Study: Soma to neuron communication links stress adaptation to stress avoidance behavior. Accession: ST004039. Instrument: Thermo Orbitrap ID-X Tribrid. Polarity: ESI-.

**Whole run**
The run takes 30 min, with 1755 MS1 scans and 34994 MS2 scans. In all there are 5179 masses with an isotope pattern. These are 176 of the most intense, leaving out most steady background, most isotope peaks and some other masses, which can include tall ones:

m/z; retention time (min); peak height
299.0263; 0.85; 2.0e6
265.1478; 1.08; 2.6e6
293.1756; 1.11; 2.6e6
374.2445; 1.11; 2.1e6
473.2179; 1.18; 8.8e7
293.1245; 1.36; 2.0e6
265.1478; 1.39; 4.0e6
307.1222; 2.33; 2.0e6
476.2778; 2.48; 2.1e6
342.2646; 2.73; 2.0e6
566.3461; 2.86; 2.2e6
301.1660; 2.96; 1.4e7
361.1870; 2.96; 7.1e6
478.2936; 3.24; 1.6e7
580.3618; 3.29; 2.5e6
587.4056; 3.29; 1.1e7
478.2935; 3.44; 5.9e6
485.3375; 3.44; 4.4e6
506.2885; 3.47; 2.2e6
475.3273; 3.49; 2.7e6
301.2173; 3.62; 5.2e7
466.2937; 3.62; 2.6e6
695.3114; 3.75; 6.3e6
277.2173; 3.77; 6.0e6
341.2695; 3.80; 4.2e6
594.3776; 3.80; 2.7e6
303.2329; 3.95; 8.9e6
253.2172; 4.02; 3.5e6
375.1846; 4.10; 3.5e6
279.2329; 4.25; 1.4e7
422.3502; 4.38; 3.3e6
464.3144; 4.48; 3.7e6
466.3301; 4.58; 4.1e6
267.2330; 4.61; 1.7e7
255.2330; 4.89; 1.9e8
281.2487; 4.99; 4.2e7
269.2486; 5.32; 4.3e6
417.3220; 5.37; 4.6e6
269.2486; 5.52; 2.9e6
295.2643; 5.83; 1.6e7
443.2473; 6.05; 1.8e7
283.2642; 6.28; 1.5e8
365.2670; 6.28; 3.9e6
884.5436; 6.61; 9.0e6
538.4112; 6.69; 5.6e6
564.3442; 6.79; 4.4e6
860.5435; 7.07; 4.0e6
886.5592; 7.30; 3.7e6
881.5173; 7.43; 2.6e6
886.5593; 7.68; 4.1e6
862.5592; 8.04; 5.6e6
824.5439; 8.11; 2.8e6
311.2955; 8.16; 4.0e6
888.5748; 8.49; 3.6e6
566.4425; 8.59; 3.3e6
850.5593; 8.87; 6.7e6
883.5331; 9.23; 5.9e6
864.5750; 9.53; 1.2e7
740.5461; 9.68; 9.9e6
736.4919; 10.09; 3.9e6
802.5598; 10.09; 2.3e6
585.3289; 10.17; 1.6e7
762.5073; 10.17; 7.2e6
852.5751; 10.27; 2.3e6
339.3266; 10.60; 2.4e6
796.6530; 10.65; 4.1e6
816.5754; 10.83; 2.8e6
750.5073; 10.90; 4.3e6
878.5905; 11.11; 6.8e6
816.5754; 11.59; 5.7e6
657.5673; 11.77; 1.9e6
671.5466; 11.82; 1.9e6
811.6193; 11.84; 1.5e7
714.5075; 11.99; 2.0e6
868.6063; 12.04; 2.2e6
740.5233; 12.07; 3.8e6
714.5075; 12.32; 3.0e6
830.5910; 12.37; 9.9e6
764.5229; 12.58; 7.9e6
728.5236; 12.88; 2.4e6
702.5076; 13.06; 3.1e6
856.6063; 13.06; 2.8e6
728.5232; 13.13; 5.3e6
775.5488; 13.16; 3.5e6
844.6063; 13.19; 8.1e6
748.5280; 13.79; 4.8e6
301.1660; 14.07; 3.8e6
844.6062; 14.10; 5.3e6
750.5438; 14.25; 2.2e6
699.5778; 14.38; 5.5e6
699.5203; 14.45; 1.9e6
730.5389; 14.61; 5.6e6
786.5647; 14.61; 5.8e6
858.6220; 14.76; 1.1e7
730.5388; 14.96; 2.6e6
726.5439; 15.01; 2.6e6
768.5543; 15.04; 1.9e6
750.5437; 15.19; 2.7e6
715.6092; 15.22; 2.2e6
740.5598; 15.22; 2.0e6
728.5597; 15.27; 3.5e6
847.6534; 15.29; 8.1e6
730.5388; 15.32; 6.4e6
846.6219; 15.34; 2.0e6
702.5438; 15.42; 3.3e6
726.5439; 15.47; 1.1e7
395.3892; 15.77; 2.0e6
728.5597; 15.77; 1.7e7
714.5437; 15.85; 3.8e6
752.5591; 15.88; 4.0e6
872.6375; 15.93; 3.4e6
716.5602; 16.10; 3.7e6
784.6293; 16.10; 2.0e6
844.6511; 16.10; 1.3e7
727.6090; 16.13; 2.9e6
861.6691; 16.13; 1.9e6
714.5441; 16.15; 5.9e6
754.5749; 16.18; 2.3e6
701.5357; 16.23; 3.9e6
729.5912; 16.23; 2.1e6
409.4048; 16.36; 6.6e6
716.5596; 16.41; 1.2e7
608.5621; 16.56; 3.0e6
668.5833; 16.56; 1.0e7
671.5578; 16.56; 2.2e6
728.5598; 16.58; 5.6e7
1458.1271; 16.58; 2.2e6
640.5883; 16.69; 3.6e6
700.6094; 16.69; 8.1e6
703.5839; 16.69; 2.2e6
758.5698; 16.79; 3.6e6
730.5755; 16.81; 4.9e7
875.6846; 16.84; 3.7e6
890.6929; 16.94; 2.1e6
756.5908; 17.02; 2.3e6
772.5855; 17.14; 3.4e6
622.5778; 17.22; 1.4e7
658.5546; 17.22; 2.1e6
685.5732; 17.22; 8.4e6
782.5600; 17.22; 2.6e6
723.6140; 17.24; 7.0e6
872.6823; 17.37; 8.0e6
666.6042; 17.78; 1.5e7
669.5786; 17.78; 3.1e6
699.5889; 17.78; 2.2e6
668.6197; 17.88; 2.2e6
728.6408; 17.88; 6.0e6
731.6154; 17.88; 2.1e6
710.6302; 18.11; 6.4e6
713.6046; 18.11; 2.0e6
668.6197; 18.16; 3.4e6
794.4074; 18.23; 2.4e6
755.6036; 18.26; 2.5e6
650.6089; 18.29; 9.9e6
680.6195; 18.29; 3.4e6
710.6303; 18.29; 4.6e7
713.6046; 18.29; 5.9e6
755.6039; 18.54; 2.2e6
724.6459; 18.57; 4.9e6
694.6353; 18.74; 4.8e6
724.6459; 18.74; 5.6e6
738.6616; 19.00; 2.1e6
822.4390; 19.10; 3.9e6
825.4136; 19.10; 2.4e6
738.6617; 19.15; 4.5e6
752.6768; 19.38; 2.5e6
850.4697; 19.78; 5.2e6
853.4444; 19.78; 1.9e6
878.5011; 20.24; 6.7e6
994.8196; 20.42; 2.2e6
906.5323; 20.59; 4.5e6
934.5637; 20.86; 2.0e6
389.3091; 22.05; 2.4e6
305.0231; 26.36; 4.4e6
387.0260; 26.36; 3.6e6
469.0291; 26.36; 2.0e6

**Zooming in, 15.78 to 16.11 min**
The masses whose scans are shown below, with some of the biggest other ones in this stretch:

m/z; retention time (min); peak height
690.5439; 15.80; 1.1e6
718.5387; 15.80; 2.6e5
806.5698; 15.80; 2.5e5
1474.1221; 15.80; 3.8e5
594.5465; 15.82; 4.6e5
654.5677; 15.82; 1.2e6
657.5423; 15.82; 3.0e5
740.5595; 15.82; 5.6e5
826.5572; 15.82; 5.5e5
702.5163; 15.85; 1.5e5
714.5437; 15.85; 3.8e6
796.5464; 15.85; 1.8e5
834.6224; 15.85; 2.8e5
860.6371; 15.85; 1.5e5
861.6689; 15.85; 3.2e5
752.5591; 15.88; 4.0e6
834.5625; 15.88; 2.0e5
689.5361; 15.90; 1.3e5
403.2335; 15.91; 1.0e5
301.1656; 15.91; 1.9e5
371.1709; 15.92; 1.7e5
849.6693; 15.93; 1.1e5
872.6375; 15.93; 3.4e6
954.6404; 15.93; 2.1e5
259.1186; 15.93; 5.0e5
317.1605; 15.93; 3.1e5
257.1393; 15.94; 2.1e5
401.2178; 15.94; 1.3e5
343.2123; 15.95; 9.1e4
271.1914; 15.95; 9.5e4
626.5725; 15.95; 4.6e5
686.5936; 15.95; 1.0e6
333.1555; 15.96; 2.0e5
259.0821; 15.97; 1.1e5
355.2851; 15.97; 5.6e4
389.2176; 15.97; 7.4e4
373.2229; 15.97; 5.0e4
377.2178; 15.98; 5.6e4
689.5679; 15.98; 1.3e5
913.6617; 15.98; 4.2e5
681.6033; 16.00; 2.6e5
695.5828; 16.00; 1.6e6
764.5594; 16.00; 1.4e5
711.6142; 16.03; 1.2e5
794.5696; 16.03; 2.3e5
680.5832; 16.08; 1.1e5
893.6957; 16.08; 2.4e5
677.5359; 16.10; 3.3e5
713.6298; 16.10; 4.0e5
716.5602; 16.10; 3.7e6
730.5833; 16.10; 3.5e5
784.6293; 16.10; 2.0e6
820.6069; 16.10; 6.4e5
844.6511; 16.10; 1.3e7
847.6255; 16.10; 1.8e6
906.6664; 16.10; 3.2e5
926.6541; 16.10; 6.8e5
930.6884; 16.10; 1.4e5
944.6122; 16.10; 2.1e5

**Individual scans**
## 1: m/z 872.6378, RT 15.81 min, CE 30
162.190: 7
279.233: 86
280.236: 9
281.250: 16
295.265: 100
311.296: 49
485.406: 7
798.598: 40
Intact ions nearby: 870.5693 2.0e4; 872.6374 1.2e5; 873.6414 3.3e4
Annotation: Fragments: 311.296 C20H39O2-, 295.265 C19H35O2-, 279.233 C18H31O2-. PC 38:2, C46H88NO8P, [M+CH3COO]-; phosphatidylcholine by its class-specific fragments. Sum composition; the individual chains are not resolved.

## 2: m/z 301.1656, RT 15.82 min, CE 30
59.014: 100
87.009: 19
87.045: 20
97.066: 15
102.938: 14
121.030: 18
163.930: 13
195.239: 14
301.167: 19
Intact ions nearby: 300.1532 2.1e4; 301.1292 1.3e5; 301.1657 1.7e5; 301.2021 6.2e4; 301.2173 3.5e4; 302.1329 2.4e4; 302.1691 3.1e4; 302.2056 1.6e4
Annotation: Composition C15H25O6-; not identified further.

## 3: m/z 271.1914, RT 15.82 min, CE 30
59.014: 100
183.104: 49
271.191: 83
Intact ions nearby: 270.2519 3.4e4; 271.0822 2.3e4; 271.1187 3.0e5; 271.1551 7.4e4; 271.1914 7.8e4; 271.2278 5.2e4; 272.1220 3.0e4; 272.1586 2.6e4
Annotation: Composition C15H27O4-; not identified further.

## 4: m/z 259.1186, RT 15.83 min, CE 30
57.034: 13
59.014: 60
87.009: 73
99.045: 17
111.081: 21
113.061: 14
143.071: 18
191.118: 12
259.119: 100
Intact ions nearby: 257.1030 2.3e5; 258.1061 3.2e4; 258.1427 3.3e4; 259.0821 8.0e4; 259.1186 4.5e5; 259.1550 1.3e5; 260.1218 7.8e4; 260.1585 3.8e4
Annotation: Composition C12H19O6-; not identified further.

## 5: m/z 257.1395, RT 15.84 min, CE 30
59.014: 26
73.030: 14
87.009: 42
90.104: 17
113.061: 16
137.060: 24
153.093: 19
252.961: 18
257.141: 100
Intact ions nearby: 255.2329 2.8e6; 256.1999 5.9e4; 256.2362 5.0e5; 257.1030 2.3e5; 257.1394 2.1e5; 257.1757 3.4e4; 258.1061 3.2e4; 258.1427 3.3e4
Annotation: Composition C13H21O5-; not identified further.

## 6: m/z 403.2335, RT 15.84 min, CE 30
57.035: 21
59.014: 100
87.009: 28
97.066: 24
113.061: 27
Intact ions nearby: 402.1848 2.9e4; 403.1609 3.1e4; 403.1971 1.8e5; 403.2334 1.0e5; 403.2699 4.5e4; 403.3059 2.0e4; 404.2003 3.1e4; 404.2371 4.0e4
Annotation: Composition C20H35O8-; not identified further.

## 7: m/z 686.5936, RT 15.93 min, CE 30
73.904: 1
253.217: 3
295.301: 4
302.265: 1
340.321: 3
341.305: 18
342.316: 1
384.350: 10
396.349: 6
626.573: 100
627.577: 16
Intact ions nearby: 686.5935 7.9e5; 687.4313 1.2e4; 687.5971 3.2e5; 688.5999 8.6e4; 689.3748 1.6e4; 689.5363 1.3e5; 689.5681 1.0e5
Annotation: Composition C40H80NO7-; not identified further. Class: Sphingolipids.

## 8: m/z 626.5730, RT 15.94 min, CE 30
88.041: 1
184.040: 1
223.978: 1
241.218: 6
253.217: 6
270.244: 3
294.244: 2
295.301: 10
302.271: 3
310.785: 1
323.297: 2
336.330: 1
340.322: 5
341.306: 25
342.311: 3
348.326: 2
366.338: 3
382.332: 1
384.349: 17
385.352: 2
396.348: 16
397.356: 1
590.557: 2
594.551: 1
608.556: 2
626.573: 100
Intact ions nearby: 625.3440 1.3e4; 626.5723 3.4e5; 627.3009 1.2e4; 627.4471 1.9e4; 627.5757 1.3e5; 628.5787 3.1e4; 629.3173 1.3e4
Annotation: Comes out with scan 7, and the two masses fit one molecule, C38H77NO5, as [M+CH3COO]- there and [M-H]- here. The ion is then C38H76NO5-.

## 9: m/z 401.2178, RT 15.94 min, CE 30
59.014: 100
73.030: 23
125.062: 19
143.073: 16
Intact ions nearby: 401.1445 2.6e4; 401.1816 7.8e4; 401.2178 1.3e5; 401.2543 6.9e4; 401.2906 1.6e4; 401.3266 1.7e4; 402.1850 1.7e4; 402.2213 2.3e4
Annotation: Fragments: 73.030 C3H5O2-, 59.014 C2H3O2-. Composition C20H33O8-; not identified further.

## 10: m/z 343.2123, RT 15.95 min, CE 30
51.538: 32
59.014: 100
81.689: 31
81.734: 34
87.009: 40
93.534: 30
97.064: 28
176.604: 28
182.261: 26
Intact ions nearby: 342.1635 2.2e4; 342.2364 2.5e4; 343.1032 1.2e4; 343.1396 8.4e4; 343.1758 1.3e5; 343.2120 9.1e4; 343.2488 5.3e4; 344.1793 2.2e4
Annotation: Fragments: 87.009 C3H3O3-, 59.014 C2H3O2-. Tentative composition C18H31O6-. Much of the strong signal is not assigned to this ion. The spectrum may be mixed.

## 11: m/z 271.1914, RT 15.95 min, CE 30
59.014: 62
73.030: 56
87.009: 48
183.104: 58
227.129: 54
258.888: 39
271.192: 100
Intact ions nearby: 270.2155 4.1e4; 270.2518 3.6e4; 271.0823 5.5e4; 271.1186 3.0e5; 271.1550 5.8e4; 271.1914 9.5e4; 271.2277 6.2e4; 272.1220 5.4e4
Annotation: Composition C15H27O4-; not identified further.

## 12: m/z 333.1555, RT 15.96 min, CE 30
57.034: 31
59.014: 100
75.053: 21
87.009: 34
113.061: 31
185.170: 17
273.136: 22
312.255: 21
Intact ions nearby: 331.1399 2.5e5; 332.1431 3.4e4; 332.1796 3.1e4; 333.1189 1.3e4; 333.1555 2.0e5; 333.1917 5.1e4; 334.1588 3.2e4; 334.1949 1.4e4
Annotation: Composition C15H25O8-; not identified further.

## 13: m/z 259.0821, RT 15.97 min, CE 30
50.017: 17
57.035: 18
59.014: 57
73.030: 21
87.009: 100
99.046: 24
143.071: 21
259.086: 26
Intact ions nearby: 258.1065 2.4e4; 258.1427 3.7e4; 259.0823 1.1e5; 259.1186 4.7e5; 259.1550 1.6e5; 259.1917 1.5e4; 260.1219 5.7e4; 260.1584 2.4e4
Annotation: Fragments: 87.009 C3H3O3-, 59.014 C2H3O2-. Composition C11H15O7-; not identified further.

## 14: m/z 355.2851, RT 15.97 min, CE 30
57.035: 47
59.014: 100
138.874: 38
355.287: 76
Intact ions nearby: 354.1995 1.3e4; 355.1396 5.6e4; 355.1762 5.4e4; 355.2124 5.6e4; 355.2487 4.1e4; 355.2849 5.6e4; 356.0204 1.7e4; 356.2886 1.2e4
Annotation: Fragments: 59.014 C2H3O2-, 57.035 C3H5O-. Composition C21H39O4-; not identified further.

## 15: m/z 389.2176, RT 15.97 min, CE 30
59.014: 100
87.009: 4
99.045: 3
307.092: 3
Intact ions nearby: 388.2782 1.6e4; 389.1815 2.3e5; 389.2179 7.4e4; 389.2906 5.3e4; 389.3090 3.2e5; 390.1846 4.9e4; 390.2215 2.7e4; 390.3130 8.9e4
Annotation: Fragment formulas: 87.009 C3H3O3-, 59.014 C2H3O2-. Composition C19H33O8-; not identified further.

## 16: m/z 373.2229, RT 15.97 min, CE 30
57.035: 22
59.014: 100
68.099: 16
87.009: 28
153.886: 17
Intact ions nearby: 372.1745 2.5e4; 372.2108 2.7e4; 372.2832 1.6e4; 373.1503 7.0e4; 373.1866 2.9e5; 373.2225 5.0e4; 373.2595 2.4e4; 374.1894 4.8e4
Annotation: Composition C19H33O7-; not identified further.

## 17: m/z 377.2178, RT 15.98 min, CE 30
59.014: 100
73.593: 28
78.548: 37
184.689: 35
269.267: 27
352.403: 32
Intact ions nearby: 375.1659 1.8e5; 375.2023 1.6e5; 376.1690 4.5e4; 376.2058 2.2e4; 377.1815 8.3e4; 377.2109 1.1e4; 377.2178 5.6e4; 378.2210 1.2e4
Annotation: Tentative composition C18H33O8-. Much of the strong signal is not assigned to this ion. The spectrum may be mixed.

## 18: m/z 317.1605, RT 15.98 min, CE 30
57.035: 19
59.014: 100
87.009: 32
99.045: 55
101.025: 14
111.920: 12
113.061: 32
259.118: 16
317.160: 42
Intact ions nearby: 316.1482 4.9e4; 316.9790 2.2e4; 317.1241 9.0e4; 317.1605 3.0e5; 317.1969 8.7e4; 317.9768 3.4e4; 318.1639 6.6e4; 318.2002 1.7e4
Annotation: Peaks explained: 113.061 C6H9O2-, 99.045 C5H7O2-, 87.009 C3H3O3-, 59.014 C2H3O2-. Composition C15H25O7-; not identified further.

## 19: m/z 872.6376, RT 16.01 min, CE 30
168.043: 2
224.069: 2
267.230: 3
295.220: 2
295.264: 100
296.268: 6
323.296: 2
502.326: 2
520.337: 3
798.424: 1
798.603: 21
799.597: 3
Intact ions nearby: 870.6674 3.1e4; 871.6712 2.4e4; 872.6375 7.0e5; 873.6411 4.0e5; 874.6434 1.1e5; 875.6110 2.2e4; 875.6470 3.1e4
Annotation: phosphatidylcholine; PC 19:1_19:1; C46H88NO8P; [M+CH3COO]-. Chain lengths come from the fragments; sn-positions and double-bond positions are open.

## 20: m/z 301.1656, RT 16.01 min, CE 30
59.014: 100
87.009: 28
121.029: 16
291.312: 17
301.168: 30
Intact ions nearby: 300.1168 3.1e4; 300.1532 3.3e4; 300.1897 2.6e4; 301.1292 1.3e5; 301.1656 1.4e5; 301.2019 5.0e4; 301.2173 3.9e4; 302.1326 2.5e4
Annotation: Assigned product ions: 121.029 C7H5O2-, 87.009 C3H3O3-, 59.014 C2H3O2-. Composition C15H25O6-; not identified further.

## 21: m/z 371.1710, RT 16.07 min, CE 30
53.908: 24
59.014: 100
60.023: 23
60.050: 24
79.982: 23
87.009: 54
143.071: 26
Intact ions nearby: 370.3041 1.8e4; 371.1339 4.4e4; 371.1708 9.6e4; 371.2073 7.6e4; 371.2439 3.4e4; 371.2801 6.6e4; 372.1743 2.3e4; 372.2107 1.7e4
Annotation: Assigned ions: 143.071 C7H11O3-, 87.009 C3H3O3-, 59.014 C2H3O2-. Composition C18H27O8-; not identified further.

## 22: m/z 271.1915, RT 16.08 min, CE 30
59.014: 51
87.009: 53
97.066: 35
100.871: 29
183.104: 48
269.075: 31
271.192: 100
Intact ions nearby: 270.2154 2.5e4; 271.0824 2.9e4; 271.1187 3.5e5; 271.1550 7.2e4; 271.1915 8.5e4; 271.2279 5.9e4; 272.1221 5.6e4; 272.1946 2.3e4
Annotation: Composition C15H27O4-; not identified further.

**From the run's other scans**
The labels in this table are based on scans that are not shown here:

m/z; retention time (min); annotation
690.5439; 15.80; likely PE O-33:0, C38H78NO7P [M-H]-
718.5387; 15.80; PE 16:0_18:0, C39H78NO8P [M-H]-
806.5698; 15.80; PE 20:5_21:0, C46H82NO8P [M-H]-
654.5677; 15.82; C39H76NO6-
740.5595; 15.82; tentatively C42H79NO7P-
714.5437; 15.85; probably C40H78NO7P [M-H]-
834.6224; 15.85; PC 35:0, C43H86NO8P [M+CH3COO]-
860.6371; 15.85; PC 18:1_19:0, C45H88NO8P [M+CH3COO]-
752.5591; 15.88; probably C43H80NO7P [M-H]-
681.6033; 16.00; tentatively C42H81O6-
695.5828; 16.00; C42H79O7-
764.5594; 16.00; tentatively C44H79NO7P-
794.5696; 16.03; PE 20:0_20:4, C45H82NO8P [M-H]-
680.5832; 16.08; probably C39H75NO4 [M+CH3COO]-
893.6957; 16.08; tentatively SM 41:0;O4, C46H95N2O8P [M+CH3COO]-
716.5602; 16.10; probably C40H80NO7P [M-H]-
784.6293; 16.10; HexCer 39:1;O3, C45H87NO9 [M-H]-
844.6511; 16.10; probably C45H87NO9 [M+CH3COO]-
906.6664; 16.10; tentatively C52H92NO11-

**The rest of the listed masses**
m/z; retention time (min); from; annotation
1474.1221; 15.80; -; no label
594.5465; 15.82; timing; probably [M-H]- of the molecule that gives 654.5677 (C37H73NO4)
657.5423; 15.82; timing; probably [M+NO3]- of the molecule that gives 654.5677 (C37H73NO4)
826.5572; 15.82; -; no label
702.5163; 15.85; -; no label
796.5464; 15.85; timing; probably [M-H+CH3COONa]- of the molecule that gives 714.5437 (C40H78NO7P)
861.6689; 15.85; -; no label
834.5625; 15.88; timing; probably [M-H+CH3COONa]- of the molecule that gives 752.5591 (C43H80NO7P)
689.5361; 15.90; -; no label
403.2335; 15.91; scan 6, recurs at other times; C20H35O8- (perhaps background, or a peak's tail)
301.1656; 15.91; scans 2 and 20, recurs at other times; C15H25O6- (perhaps background, or a peak's tail)
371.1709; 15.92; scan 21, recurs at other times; C18H27O8- (perhaps background, or a peak's tail)
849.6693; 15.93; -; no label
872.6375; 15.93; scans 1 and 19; PC 38:2, C46H88NO8P [M+CH3COO]-
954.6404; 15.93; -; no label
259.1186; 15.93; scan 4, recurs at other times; C12H19O6- (perhaps background, or a peak's tail)
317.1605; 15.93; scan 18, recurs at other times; C15H25O7- (perhaps background, or a peak's tail)
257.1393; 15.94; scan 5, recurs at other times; C13H21O5- (perhaps background, or a peak's tail)
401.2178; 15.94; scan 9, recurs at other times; C20H33O8- (perhaps background, or a peak's tail)
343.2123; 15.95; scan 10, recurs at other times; tentatively C18H31O6- (the spectrum may be mixed) (perhaps background, or a peak's tail)
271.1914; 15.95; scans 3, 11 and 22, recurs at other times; C15H27O4- (perhaps background, or a peak's tail)
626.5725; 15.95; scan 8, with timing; probably [M-H]- of the molecule that gives 686.5936 (C38H77NO5)
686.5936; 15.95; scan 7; C40H80NO7-, which with 626.5725 and 689.5679 fits [M+CH3COO]- of C38H77NO5
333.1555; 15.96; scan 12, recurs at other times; C15H25O8- (perhaps background, or a peak's tail)
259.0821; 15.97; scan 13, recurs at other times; C11H15O7- (perhaps background, or a peak's tail)
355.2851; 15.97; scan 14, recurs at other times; C21H39O4- (perhaps background, or a peak's tail)
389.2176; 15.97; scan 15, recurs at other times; C19H33O8- (perhaps background, or a peak's tail)
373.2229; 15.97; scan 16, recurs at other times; C19H33O7- (perhaps background, or a peak's tail)
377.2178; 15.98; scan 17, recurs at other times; tentatively C18H33O8- (the spectrum may be mixed) (perhaps background, or a peak's tail)
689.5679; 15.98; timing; probably [M+NO3]- of the molecule that gives 686.5936 (C38H77NO5)
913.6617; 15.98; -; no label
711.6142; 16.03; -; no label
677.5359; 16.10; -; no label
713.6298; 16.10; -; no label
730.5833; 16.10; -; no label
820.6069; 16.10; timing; probably [M+Cl]- of the molecule that gives 784.6293 (HexCer 39:1;O3)
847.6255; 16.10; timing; probably [M+NO3]- of the molecule that gives 784.6293 (HexCer 39:1;O3)
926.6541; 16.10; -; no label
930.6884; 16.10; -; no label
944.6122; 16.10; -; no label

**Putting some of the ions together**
- At 15.82 min, 3 masses probably come from one molecule, C37H73NO4: 654.5677 [M+CH3COO]-, 594.5465 [M-H]- and 657.5423 [M+NO3]-.
- At 15.85 min, 2 masses probably come from one molecule, C40H78NO7P: 714.5437 [M-H]- and 796.5464 [M-H+CH3COONa]-.
- At 15.88 min, 2 masses probably come from one molecule, C43H80NO7P: 752.5591 [M-H]- and 834.5625 [M-H+CH3COONa]-.
- At 15.95 min, 3 masses probably come from one molecule, C38H77NO5: 686.5936 [M+CH3COO]-, 626.5725 [M-H]- and 689.5679 [M+NO3]-.
- At 16.10 min, 3 masses probably come from one molecule, HexCer 39:1;O3 (C45H87NO9): 784.6293 [M-H]-, 820.6069 [M+Cl]- and 847.6255 [M+NO3]-.